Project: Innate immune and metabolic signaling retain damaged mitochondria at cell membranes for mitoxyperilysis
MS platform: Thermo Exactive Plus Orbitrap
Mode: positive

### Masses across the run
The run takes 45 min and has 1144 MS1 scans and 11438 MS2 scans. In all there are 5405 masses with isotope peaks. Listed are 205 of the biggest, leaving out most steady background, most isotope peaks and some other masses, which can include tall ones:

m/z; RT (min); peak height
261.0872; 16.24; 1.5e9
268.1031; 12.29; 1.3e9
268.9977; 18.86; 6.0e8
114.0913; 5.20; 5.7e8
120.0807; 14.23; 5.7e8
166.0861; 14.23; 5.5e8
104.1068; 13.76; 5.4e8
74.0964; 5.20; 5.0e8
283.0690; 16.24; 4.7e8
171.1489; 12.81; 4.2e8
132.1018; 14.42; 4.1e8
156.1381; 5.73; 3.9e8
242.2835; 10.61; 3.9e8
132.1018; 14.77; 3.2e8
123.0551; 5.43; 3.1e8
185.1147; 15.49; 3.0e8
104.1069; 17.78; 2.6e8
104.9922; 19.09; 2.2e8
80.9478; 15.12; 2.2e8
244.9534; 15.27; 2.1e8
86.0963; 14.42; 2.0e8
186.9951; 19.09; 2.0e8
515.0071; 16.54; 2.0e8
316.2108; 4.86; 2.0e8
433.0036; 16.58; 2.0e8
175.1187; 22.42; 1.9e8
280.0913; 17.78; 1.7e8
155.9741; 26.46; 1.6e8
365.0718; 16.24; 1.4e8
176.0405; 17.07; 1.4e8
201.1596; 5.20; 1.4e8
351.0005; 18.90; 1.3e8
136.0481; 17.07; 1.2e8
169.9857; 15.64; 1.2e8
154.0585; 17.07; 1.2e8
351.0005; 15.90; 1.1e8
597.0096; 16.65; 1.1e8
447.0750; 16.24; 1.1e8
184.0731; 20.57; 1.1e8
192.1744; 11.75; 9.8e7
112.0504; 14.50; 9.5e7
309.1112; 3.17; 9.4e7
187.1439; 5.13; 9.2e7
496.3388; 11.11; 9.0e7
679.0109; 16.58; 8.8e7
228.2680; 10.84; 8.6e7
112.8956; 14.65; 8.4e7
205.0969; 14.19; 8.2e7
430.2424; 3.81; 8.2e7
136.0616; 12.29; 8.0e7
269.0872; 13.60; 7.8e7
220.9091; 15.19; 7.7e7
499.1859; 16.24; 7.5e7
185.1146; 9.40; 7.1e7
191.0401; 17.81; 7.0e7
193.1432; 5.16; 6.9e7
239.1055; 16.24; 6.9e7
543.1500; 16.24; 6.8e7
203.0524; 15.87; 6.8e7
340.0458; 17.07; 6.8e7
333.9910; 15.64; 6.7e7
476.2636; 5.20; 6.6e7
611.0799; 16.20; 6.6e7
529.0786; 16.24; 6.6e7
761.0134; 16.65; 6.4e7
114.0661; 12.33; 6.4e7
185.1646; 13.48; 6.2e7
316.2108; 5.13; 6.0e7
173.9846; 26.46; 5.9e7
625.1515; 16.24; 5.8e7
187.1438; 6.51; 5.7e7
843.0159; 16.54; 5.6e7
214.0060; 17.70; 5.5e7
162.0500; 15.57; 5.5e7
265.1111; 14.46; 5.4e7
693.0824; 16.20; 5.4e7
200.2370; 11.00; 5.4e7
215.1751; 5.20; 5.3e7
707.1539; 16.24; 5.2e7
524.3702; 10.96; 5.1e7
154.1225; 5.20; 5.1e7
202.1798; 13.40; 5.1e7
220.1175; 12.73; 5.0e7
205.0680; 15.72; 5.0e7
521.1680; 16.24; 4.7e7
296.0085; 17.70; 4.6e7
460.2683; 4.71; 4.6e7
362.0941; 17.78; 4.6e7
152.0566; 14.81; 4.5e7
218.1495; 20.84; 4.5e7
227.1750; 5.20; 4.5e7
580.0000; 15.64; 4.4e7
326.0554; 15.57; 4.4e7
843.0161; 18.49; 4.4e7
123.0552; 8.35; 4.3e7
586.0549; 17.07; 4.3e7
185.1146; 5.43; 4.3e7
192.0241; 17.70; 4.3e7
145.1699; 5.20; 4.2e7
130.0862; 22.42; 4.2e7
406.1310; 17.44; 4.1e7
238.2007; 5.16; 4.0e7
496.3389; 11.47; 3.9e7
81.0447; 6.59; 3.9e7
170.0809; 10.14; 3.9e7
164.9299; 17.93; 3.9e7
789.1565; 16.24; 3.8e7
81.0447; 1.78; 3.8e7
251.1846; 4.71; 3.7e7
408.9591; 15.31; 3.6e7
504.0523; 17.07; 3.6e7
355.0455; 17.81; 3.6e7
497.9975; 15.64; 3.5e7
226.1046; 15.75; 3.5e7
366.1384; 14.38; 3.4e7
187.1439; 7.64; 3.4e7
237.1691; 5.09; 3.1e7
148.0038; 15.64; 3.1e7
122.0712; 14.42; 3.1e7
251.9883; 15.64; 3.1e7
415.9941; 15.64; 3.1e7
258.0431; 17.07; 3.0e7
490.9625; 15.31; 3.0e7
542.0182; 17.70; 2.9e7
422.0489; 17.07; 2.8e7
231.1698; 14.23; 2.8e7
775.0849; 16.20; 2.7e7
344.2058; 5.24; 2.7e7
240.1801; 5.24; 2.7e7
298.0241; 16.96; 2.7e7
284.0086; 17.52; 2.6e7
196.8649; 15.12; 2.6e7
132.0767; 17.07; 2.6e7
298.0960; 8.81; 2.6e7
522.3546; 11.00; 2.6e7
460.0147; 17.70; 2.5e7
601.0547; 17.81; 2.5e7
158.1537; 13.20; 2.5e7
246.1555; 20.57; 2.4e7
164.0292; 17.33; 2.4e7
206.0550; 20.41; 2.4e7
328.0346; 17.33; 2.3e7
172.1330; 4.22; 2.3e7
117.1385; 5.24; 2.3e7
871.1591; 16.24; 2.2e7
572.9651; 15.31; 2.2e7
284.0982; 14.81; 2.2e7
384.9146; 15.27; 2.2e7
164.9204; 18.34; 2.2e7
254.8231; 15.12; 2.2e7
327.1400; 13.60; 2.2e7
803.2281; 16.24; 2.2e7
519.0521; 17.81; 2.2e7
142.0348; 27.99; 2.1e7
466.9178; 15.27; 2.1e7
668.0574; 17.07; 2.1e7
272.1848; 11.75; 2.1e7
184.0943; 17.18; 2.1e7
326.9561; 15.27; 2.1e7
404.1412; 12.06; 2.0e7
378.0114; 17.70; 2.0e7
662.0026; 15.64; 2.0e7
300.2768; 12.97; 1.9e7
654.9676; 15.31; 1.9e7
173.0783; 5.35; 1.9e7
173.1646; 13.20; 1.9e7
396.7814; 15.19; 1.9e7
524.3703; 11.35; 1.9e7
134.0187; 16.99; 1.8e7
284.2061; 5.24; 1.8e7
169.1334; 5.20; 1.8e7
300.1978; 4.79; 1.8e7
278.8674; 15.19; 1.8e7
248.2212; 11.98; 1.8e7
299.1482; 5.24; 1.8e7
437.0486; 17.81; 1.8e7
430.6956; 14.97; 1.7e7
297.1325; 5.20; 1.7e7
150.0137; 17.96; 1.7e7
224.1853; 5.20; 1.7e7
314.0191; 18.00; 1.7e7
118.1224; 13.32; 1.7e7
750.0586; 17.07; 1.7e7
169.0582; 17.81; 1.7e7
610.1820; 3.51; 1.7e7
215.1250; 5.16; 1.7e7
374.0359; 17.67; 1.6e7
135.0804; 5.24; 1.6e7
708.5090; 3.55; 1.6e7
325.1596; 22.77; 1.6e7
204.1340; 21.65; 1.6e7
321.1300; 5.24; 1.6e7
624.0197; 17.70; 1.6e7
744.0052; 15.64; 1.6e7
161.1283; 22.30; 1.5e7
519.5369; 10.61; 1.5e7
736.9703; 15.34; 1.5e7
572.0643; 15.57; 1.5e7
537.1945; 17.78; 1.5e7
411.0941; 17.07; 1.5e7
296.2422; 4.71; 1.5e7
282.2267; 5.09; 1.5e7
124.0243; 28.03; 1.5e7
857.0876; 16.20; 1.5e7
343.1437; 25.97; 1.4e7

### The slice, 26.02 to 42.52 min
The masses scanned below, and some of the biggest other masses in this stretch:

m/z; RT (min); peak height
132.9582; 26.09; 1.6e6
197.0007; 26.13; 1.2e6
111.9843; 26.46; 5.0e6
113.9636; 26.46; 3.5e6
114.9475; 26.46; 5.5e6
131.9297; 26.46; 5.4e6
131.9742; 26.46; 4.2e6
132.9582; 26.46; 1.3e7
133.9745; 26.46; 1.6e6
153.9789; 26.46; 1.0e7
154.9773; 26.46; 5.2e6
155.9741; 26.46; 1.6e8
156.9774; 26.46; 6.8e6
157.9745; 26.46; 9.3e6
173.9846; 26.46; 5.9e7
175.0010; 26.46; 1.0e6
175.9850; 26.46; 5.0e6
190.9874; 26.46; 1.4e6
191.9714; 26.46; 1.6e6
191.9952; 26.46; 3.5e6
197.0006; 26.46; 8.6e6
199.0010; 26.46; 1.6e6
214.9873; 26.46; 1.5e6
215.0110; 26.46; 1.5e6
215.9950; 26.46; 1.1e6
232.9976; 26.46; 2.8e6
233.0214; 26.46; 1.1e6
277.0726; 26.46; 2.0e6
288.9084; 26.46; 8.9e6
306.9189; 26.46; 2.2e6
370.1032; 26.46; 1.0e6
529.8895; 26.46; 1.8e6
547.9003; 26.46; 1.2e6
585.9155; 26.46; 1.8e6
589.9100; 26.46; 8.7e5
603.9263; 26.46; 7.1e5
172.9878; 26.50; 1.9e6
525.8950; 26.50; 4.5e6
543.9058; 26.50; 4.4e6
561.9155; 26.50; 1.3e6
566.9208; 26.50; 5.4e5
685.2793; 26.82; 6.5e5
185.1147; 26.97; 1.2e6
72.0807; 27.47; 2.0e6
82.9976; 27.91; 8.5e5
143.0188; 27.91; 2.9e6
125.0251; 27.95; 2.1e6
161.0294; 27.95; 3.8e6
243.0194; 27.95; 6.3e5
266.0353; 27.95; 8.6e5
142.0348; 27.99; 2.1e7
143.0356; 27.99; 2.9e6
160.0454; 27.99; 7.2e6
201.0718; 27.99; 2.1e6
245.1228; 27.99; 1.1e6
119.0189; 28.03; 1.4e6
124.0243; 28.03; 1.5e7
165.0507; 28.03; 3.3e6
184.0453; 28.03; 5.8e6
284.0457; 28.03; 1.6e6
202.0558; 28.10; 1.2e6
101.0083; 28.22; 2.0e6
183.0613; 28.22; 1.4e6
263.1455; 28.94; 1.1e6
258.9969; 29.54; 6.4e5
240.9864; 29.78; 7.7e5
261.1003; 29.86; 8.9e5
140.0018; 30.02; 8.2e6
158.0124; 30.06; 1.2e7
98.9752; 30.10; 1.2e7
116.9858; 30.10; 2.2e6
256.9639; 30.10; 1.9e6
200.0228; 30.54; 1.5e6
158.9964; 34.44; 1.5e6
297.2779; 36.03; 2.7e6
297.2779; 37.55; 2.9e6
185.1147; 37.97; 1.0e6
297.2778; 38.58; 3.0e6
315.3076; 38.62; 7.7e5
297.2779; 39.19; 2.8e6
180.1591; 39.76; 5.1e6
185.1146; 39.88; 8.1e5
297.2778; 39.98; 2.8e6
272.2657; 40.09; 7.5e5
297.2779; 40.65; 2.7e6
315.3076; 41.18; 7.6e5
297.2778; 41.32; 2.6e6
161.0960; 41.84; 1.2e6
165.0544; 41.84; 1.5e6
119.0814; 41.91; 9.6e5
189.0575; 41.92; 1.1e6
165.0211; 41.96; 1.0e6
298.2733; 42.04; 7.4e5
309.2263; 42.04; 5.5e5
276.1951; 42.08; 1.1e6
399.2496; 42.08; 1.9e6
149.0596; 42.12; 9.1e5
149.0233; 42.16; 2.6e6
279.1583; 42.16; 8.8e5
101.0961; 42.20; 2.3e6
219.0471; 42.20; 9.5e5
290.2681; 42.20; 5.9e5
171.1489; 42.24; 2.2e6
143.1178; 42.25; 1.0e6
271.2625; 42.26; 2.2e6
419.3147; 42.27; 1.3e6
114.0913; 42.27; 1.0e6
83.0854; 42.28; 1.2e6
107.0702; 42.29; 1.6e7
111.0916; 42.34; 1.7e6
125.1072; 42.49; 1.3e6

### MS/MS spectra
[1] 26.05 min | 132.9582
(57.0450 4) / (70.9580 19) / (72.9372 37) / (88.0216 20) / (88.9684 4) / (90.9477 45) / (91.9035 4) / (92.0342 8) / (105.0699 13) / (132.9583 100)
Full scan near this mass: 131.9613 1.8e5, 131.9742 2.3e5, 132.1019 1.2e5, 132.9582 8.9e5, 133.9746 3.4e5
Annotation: Likely iron adduct ion: FeC2H5O3+.

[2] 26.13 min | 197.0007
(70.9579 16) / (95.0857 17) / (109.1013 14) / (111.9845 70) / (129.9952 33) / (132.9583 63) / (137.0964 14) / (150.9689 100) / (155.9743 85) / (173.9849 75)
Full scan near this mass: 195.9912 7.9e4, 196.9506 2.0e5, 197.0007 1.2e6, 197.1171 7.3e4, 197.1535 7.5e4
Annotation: Reads as inorganic or metal-containing ion.

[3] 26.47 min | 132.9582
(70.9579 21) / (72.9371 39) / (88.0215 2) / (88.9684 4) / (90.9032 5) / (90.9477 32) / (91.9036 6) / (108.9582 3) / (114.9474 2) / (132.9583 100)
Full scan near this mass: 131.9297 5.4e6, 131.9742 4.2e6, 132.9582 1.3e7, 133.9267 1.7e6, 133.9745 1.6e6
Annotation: Reads as inorganic or metal-containing ion.

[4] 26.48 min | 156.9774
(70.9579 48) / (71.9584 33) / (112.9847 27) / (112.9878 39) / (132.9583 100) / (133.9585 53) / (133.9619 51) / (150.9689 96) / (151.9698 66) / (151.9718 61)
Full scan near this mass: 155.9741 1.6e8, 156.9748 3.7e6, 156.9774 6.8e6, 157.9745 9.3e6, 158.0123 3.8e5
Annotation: Reads as inorganic or metal-containing ion.

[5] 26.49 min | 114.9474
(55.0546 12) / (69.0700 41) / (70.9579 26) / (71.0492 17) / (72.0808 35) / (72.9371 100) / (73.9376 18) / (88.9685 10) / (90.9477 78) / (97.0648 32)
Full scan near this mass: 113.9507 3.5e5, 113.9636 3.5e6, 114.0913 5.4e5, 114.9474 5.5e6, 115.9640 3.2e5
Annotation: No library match. No formula scored well. Neutral losses: C2H2O to 72.9371, CO2 to 70.9579.

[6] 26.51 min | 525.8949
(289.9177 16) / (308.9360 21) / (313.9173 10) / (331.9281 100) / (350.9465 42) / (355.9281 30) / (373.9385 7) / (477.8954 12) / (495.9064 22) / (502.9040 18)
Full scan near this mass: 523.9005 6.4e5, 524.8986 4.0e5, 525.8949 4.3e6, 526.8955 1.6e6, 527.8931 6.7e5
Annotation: Reads as inorganic or metal-containing ion.

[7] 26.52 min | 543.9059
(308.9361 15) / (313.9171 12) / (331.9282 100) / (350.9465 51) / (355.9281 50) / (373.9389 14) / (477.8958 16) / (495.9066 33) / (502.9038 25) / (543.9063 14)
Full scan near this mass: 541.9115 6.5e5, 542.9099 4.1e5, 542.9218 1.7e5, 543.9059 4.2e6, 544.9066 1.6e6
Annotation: Reads as inorganic or metal-containing ion.

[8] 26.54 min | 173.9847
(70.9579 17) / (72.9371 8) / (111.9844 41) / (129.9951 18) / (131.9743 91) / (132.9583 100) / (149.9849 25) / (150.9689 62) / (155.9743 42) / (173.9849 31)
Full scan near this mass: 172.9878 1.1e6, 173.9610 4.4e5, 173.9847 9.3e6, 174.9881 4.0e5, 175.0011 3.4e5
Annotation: Reads as inorganic or metal-containing ion.

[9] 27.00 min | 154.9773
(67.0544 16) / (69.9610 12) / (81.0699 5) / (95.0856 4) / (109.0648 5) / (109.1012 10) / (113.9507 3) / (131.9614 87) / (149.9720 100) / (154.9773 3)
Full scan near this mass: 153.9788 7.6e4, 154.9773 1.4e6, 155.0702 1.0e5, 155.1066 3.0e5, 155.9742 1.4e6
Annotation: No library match. No formula scored well.

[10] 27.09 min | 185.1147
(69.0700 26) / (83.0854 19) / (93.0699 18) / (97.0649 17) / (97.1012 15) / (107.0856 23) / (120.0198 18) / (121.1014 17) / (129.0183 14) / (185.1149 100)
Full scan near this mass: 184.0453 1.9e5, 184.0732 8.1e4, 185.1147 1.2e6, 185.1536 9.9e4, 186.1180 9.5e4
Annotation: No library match. No formula scored well.

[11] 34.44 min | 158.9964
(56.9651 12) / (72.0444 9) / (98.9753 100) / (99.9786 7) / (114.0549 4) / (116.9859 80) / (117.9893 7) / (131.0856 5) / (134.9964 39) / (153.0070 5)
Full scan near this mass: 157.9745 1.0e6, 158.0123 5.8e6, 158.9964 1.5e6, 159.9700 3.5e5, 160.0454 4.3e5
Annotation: Reads as inorganic or metal-containing ion.

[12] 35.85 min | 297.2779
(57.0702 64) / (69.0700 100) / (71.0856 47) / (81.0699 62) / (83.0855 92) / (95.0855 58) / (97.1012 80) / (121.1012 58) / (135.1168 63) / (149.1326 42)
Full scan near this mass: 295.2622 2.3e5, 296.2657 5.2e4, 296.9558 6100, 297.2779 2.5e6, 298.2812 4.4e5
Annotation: Tentatively the lipid FA 18:1 methyl ester (C19H36O2, [M+H]+).
Fragment ions: 149.1326 = C11H17+; 135.1168 = C10H15+; 121.1012 = C9H13+; 97.1012 = C7H13+; 95.0855 = C7H11+; 83.0855 = C6H11+; 81.0699 = C6H9+; 71.0856 = C5H11+; 69.0700 = C5H9+; 57.0702 = C4H9+

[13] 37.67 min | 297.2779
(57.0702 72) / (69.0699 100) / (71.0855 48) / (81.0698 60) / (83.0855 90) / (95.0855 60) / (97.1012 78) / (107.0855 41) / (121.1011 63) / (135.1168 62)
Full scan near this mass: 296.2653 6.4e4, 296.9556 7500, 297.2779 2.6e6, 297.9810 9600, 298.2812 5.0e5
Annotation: Tentatively the lipid FA 18:1 methyl ester (C19H36O2, [M+H]+).
Fragment ions: 135.1168 = C10H15+; 121.1011 = C9H13+; 107.0855 = C8H11+; 97.1012 = C7H13+; 95.0855 = C7H11+; 83.0855 = C6H11+; 81.0698 = C6H9+; 71.0855 = C5H11+; 69.0699 = C5H9+; 57.0702 = C4H9+

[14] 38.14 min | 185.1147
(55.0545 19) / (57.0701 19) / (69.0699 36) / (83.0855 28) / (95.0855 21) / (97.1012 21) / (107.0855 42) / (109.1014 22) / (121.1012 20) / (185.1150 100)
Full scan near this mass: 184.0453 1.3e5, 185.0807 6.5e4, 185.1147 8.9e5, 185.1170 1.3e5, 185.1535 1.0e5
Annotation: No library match. No formula scored well. Fragments with one fitting formula: 57.0701 C4H9+.

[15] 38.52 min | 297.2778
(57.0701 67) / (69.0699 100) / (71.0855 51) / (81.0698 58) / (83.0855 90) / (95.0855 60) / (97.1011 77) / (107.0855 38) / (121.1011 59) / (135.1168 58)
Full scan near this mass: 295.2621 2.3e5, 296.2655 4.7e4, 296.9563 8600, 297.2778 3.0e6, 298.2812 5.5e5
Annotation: Tentatively the lipid FA 18:1 methyl ester (C19H36O2, [M+H]+).
Fragment ions: 135.1168 = C10H15+; 121.1011 = C9H13+; 107.0855 = C8H11+; 97.1011 = C7H13+; 95.0855 = C7H11+; 83.0855 = C6H11+; 81.0698 = C6H9+; 71.0855 = C5H11+; 69.0699 = C5H9+; 57.0701 = C4H9+

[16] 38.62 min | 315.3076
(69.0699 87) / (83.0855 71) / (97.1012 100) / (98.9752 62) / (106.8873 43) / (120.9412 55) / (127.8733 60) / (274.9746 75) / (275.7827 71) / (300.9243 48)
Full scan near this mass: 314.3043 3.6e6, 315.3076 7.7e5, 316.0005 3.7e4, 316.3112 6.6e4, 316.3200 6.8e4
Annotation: Composition C19H40NO2+; not identified further. What was isolated is the M+1 isotope of that ion.

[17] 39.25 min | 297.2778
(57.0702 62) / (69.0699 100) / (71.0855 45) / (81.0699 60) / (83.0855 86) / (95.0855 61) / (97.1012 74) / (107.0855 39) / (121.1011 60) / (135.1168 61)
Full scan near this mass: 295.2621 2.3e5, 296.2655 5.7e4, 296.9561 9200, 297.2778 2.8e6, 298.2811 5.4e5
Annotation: Tentatively the lipid FA 18:1 methyl ester (C19H36O2, [M+H]+).
Fragment ions: 135.1168 = C10H15+; 121.1011 = C9H13+; 107.0855 = C8H11+; 97.1012 = C7H13+; 95.0855 = C7H11+; 83.0855 = C6H11+; 81.0699 = C6H9+; 71.0855 = C5H11+; 69.0699 = C5H9+; 57.0702 = C4H9+

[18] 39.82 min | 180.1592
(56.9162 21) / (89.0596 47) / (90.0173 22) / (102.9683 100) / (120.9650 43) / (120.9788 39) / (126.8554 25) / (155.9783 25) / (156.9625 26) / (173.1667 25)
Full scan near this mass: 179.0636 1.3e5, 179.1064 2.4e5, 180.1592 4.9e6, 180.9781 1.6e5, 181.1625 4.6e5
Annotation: Reads as inorganic or metal-containing ion. A better scan would help confirm this.

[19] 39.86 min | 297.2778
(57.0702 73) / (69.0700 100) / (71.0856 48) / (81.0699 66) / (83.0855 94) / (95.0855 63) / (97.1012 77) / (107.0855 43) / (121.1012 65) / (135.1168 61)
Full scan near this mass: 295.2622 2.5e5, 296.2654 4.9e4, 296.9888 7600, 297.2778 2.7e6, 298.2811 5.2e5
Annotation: Tentatively the lipid FA 18:1 methyl ester (C19H36O2, [M+H]+).
Fragment ions: 135.1168 = C10H15+; 121.1012 = C9H13+; 107.0855 = C8H11+; 97.1012 = C7H13+; 95.0855 = C7H11+; 83.0855 = C6H11+; 81.0699 = C6H9+; 71.0856 = C5H11+; 69.0700 = C5H9+; 57.0702 = C4H9+

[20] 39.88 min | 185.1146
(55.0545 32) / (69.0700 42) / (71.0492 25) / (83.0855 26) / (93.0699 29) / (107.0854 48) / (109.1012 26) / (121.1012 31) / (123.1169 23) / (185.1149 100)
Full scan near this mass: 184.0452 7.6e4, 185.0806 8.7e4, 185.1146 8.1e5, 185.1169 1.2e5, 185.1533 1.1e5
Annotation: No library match. Candidate ion formulas, none certain: C8H18NaO3+, score 0.28.

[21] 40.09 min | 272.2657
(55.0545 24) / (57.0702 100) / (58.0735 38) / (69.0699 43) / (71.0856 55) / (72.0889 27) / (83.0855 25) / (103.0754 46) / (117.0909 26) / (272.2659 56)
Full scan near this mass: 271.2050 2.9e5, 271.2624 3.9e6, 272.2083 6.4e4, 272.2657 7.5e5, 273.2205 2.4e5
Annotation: Likely formula C17H34O2 ([M+H]+, ion C17H35O2+). Class: Fatty Acyls. What was isolated is the M+1 isotope of that ion.

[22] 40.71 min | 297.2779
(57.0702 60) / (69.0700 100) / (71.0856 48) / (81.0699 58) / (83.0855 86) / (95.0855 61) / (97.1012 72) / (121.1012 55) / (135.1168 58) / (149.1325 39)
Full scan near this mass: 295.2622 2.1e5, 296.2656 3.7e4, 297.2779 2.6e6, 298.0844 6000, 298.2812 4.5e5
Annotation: Tentatively the lipid FA 18:1 methyl ester (C19H36O2, [M+H]+).
Fragment ions: 149.1325 = C11H17+; 135.1168 = C10H15+; 121.1012 = C9H13+; 97.1012 = C7H13+; 95.0855 = C7H11+; 83.0855 = C6H11+; 81.0699 = C6H9+; 71.0856 = C5H11+; 69.0700 = C5H9+; 57.0702 = C4H9+

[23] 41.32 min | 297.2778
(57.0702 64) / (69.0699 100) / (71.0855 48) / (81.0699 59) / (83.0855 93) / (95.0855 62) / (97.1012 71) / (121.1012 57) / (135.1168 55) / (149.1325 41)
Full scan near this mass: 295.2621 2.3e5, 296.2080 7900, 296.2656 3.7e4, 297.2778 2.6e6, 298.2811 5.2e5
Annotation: Tentatively the lipid FA 18:1 methyl ester (C19H36O2, [M+H]+).
Fragment ions: 149.1325 = C11H17+; 135.1168 = C10H15+; 121.1012 = C9H13+; 97.1012 = C7H13+; 95.0855 = C7H11+; 83.0855 = C6H11+; 81.0699 = C6H9+; 71.0855 = C5H11+; 69.0699 = C5H9+; 57.0702 = C4H9+

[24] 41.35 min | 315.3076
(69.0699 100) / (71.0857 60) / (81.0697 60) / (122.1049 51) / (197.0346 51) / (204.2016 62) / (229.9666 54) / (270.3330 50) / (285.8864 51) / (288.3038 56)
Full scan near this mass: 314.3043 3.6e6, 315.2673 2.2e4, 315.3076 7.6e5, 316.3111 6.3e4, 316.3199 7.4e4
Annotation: Composition C19H40NO2+; not identified further. What was isolated is the M+1 isotope of that ion.

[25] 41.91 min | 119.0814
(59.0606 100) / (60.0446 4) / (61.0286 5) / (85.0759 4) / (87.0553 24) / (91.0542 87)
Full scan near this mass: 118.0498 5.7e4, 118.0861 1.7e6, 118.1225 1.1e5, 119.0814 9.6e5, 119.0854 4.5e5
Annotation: Tentative composition C4H11N2O2+.
Fragment ions: 87.0553 = C3H7N2O+ loss of CH4O; 61.0286 = C2H5O2+ loss of C2H6N2; 60.0446 = C2H6NO+ loss of C2H5NO; 59.0606 = C2H7N2+ loss of C2H4O2

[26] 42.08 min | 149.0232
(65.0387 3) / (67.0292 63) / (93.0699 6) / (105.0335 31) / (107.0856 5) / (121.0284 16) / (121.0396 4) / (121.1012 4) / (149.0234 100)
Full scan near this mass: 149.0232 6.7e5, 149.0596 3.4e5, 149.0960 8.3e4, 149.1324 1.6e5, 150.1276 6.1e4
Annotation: Tentative composition C8H5O3+.

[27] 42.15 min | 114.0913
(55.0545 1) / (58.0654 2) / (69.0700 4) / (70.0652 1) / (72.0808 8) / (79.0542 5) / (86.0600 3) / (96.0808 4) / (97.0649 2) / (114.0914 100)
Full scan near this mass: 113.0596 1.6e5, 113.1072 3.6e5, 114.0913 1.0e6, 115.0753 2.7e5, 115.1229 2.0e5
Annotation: Composition C6H12NO+; not identified further.
Fragment ions: 114.0914 = C6H12NO+ (precursor); 97.0649 = C6H9O+ loss of NH3; 96.0808 = C6H10N+ loss of H2O; 86.0600 = C4H8NO+ loss of C2H4; 79.0542 = C6H7+ loss of H2O + NH3; 72.0808 = C4H10N+ loss of C2H2O; 70.0652 = C4H8N+ loss of C2H4O; 69.0700 = C5H9+ loss of CH3NO; 58.0654 = C3H8N+ loss of C3H4O; 55.0545 = C4H7+ loss of C2H5NO

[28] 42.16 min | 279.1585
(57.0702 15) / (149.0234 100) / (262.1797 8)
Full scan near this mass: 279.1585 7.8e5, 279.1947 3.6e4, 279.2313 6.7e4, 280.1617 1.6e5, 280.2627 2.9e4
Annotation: [M+H]+ of C16H22O4. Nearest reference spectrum Dibutyl phthalate, CCCCOC(=O)c1ccccc1C(=O)OCCCC; the fit is partial, so an isomer is as likely. (Benzene and substituted derivatives).
Fragment ions: 149.0234 = C8H5O3+; 57.0702 = C4H9+

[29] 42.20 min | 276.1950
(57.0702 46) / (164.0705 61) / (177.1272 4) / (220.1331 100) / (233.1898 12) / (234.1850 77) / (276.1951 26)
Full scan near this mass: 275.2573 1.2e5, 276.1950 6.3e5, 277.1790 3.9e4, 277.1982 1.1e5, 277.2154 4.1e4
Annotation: Composition C17H26NO2+; not identified further.
Fragment ions: 276.1951 = C17H26NO2+ (precursor); 234.1850 = C15H24NO+ loss of C2H2O; 233.1898 = C16H25O+ loss of HNCO; 220.1331 = C13H18NO2+ loss of C4H8; 164.0705 = C9H10NO2+; 57.0702 = C4H9+

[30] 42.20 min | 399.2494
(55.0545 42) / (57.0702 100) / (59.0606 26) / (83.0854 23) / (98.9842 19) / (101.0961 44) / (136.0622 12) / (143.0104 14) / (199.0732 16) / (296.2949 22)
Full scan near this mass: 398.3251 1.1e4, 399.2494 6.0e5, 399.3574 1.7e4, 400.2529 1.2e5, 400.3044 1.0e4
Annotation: Tentative: Tri(butoxyethyl)phosphate (C18H39O7P, [M+H]+), CCCCOCCOP(=O)(OCCOCCCC)OCCOCCCC, or a close isomer. Compound class: Organic phosphoric acids and derivatives.
Fragment ions: 199.0732 = C6H16O5P+; 143.0104 = C2H8O5P+; 101.0961 = C6H13O+; 98.9842 = H4O4P+; 83.0854 = C6H11+; 57.0702 = C4H9+; 55.0545 = C4H7+

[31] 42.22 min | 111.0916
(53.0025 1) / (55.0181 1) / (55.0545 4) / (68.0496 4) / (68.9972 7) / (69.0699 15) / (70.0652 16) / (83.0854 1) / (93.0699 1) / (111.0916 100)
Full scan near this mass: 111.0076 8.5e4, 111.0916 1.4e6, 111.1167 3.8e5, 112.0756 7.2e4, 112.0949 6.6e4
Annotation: Composition C6H11N2+; not identified further.
Fragment ions: 111.0916 = C6H11N2+ (precursor); 70.0652 = C4H8N+ loss of C2H3N; 69.0699 = C5H9+ loss of CH2N2; 68.0496 = C4H6N+ loss of C2H5N; 55.0545 = C4H7+ loss of C2H4N2

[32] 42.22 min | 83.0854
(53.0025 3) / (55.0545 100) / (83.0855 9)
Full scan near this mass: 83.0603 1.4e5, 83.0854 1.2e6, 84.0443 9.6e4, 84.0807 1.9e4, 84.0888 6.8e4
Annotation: Composition C6H11+; not identified further.
Fragment ions: 83.0855 = C6H11+ (precursor); 55.0545 = C4H7+ loss of C2H4

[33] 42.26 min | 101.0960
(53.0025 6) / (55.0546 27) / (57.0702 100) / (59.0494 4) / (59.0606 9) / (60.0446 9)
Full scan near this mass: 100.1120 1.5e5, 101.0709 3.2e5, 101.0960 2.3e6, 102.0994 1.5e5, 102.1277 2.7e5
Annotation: Likely formula C6H12O ([M+H]+, ion C6H13O+). Class: Organooxygen compounds.
Fragment ions: 59.0494 = C3H7O+ loss of C3H6; 57.0702 = C4H9+ loss of C2H4O; 55.0546 = C4H7+ loss of C2H6O
Structure candidates, most likely first: 0.16 n-Butyl vinyl ether, C=COCCCC as [M+H]+; 0.04 2-Butoxyethanol, CCCCOCCO as [M+H-H2O]+; 0.04 1-ethenoxy-2-methylpropane, C=COCC(C)C as [M+H]+; 0.03 3-methylpentanal, CCC(C)CC=O as [M+H]+; 0.03 3,3-Dimethylbutyraldehyde, CC(C)(C)CC=O as [M+H]+; 0.70 not listed

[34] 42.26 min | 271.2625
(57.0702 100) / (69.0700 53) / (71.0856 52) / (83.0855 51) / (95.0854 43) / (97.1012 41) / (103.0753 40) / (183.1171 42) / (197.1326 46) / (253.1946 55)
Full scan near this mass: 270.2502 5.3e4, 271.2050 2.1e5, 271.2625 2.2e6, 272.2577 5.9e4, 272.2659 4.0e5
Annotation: Likely formula C17H34O2 ([M+H]+, ion C17H35O2+).
Fragment ions: 103.0753 = C5H11O2+; 97.1012 = C7H13+; 95.0854 = C7H11+; 83.0855 = C6H11+; 71.0856 = C5H11+; 69.0700 = C5H9+; 57.0702 = C4H9+

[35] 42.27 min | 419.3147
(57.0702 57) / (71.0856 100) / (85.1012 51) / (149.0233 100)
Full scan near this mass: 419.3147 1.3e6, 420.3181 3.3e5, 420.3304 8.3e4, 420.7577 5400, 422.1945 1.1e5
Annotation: The ion is best explained as C26H43O4+.
Fragment ions: 149.0233 = C8H5O3+; 85.1012 = C6H13+; 71.0856 = C5H11+; 57.0702 = C4H9+

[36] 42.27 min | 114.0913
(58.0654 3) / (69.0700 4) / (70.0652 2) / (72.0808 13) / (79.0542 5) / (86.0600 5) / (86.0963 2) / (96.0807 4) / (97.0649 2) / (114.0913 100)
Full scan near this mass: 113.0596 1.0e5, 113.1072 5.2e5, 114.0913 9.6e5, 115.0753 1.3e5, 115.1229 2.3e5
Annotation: Composition C6H12NO+; not identified further.
Fragment ions: 114.0913 = C6H12NO+ (precursor); 97.0649 = C6H9O+ loss of NH3; 96.0807 = C6H10N+ loss of H2O; 86.0963 = C5H12N+ loss of CO; 86.0600 = C4H8NO+ loss of C2H4; 79.0542 = C6H7+ loss of H2O + NH3; 72.0808 = C4H10N+ loss of C2H2O; 70.0652 = C4H8N+ loss of C2H4O; 69.0700 = C5H9+ loss of CH3NO; 58.0654 = C3H8N+ loss of C3H4O

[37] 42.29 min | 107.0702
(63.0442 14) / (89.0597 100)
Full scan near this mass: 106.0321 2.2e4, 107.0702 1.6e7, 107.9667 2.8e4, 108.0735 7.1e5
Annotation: Likely formula C4H10O3 ([M+H]+, ion C4H11O3+).
Fragment ions: 89.0597 = C4H9O2+ loss of H2O; 63.0442 = C2H7O2+ loss of C2H4O
Structure candidates for C4H10O3 [M+H]+, most likely first: 0.39 Diethylene glycol, OCCOCCO; 0.17 1,2,4-Butanetriol, OCCC(O)CO; 0.06 1-Deoxy-threitol, CC(O)C(O)CO; 0.38 not listed

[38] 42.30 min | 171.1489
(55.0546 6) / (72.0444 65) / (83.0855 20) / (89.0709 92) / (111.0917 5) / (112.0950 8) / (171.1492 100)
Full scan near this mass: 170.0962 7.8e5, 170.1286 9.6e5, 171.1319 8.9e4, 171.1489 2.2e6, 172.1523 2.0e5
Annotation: Likely formula C9H18N2O ([M+H]+, ion C9H19N2O+).
Fragment ions: 171.1492 = C9H19N2O+ (precursor); 111.0917 = C6H11N2+ loss of C3H8O; 89.0709 = C3H9N2O+ loss of C6H10; 83.0855 = C6H11+ loss of C3H8N2O; 72.0444 = C3H6NO+ loss of C6H13N; 55.0546 = C4H7+
Structure candidates for C9H18N2O [M+H]+, most likely first: 0.28 3-Cyclohexyl-1,1-dimethylurea, CN(C)C(=O)NC1CCCCC1; 0.72 not listed

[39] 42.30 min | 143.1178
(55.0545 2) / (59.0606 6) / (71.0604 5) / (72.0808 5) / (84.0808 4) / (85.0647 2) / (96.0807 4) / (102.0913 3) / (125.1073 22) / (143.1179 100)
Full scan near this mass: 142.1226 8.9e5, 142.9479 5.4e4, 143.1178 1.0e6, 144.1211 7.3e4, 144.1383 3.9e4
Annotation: Composition C7H15N2O+; not identified further.
Fragment ions: 143.1179 = C7H15N2O+ (precursor); 125.1073 = C7H13N2+ loss of H2O; 102.0913 = C5H12NO+ loss of C2H3N; 96.0807 = C6H10N+ loss of CH5NO; 85.0647 = C5H9O+ loss of C2H6N2; 84.0808 = C5H10N+ loss of C2H5NO; 72.0808 = C4H10N+ loss of C3H5NO; 71.0604 = C3H7N2+ loss of C4H8O; 59.0606 = C2H7N2+ loss of C5H8O; 55.0545 = C4H7+ loss of C3H8N2O

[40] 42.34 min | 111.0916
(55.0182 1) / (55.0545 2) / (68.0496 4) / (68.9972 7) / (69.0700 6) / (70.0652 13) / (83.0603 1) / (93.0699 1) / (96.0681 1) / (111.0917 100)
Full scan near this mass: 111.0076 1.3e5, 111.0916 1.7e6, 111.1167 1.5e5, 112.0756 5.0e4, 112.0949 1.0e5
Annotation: Composition C6H11N2+; not identified further.
Fragment ions: 111.0917 = C6H11N2+ (precursor); 83.0603 = C4H7N2+ loss of C2H4; 70.0652 = C4H8N+ loss of C2H3N; 69.0700 = C5H9+ loss of CH2N2; 68.0496 = C4H6N+ loss of C2H5N; 55.0545 = C4H7+ loss of C2H4N2

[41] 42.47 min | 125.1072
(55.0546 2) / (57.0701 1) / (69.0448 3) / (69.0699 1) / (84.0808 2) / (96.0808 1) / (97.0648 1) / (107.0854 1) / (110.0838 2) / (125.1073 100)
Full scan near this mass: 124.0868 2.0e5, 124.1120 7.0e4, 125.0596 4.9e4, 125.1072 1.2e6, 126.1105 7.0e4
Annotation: Composition C7H13N2+; not identified further.
Fragment ions: 125.1073 = C7H13N2+ (precursor); 96.0808 = C6H10N+ loss of CH3N; 84.0808 = C5H10N+ loss of C2H3N; 69.0699 = C5H9+ loss of C2H4N2; 69.0448 = C3H5N2+ loss of C4H8; 57.0701 = C4H9+ loss of C3H4N2; 55.0546 = C4H7+ loss of C3H6N2

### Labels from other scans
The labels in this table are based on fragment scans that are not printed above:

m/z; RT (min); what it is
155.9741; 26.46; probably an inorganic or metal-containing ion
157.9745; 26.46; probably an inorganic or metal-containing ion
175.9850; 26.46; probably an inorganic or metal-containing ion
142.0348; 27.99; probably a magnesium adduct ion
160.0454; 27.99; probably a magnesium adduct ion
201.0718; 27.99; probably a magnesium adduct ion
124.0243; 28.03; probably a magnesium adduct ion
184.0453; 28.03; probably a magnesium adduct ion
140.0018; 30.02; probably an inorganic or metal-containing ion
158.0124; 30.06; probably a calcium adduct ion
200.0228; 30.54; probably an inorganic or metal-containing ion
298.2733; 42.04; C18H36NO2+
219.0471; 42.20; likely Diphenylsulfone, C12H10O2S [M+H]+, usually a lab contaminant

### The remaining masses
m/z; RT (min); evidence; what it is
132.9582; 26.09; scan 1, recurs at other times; probably an iron adduct ion (perhaps background, or a peak's tail)
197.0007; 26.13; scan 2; probably an inorganic or metal-containing ion
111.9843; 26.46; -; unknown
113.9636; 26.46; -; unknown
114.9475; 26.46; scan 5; unknown
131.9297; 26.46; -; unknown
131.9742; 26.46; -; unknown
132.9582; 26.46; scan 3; probably an inorganic or metal-containing ion
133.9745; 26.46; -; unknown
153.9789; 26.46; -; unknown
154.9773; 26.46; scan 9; unknown
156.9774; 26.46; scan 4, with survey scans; probably an isotope peak of 155.9741
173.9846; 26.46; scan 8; probably an inorganic or metal-containing ion
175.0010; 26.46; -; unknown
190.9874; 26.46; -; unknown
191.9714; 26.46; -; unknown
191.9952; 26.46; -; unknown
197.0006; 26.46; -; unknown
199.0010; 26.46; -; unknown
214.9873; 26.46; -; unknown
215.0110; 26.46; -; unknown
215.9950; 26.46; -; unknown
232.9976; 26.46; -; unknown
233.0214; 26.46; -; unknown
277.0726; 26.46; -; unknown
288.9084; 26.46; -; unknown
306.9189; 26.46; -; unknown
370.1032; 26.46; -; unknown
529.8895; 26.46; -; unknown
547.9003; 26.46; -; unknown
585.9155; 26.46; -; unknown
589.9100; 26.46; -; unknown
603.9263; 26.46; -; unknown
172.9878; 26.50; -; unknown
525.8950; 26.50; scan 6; probably an inorganic or metal-containing ion
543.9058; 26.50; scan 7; probably an inorganic or metal-containing ion
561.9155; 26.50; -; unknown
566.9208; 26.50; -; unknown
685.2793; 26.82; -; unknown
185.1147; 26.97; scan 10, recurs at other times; unknown (perhaps background, or a peak's tail)
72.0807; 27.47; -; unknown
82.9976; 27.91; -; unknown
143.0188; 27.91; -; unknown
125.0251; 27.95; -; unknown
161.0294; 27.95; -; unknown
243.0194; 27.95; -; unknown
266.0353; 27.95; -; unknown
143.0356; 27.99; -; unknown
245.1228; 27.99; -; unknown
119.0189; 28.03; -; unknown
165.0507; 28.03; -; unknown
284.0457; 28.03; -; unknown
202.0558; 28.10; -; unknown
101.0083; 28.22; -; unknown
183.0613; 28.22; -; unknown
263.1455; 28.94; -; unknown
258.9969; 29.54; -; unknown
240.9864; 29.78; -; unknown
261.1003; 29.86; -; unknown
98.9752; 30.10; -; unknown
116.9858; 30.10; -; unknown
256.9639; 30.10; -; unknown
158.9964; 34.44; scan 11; probably an inorganic or metal-containing ion
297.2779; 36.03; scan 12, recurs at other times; tentatively FA 18:1 methyl ester, C19H36O2 [M+H]+ (perhaps background, or a peak's tail)
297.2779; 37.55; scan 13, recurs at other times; tentatively FA 18:1 methyl ester, C19H36O2 [M+H]+ (perhaps background, or a peak's tail)
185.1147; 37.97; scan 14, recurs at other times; unknown (perhaps background, or a peak's tail)
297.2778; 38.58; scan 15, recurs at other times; tentatively FA 18:1 methyl ester, C19H36O2 [M+H]+ (perhaps background, or a peak's tail)
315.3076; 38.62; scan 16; perhaps an isotope peak of C19H40NO2+
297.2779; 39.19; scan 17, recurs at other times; tentatively FA 18:1 methyl ester, C19H36O2 [M+H]+ (perhaps background, or a peak's tail)
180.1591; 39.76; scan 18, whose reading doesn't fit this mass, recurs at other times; unknown (perhaps background, or a peak's tail)
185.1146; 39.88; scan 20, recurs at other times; unknown (perhaps background, or a peak's tail)
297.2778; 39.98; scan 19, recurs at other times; tentatively FA 18:1 methyl ester, C19H36O2 [M+H]+ (perhaps background, or a peak's tail)
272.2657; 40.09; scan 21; perhaps an isotope peak of C17H35O2+
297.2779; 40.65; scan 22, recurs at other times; tentatively FA 18:1 methyl ester, C19H36O2 [M+H]+ (perhaps background, or a peak's tail)
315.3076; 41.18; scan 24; perhaps an isotope peak of C19H40NO2+
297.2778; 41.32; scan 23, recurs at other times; tentatively FA 18:1 methyl ester, C19H36O2 [M+H]+ (perhaps background, or a peak's tail)
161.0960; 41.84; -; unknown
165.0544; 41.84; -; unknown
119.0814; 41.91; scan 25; tentatively C4H11N2O2+
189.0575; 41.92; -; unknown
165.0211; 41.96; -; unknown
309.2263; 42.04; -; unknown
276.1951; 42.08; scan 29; C17H26NO2+
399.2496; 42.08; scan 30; tentatively Tri(butoxyethyl)phosphate or an isomer, C18H39O7P [M+H]+, usually a lab contaminant
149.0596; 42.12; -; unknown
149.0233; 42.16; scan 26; tentatively C8H5O3+
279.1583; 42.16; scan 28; tentatively Dibutyl phthalate or an isomer, C16H22O4 [M+H]+, usually a lab contaminant
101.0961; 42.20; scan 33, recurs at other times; probably C6H12O [M+H]+ (perhaps background, or a peak's tail)
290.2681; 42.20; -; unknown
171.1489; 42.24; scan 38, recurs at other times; probably C9H18N2O [M+H]+ (perhaps background, or a peak's tail)
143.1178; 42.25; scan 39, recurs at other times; C7H15N2O+ (perhaps background, or a peak's tail)
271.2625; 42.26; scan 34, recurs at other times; probably C17H34O2 [M+H]+ (perhaps background, or a peak's tail)
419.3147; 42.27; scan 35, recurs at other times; C26H43O4+ (perhaps background, or a peak's tail)
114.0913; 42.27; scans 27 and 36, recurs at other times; C6H12NO+ (perhaps background, or a peak's tail)
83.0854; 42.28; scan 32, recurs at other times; C6H11+ (perhaps background, or a peak's tail)
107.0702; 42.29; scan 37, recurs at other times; probably C4H10O3 [M+H]+ (perhaps background, or a peak's tail)
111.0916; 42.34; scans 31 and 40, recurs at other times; C6H11N2+ (perhaps background, or a peak's tail)
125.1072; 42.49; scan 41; C7H13N2+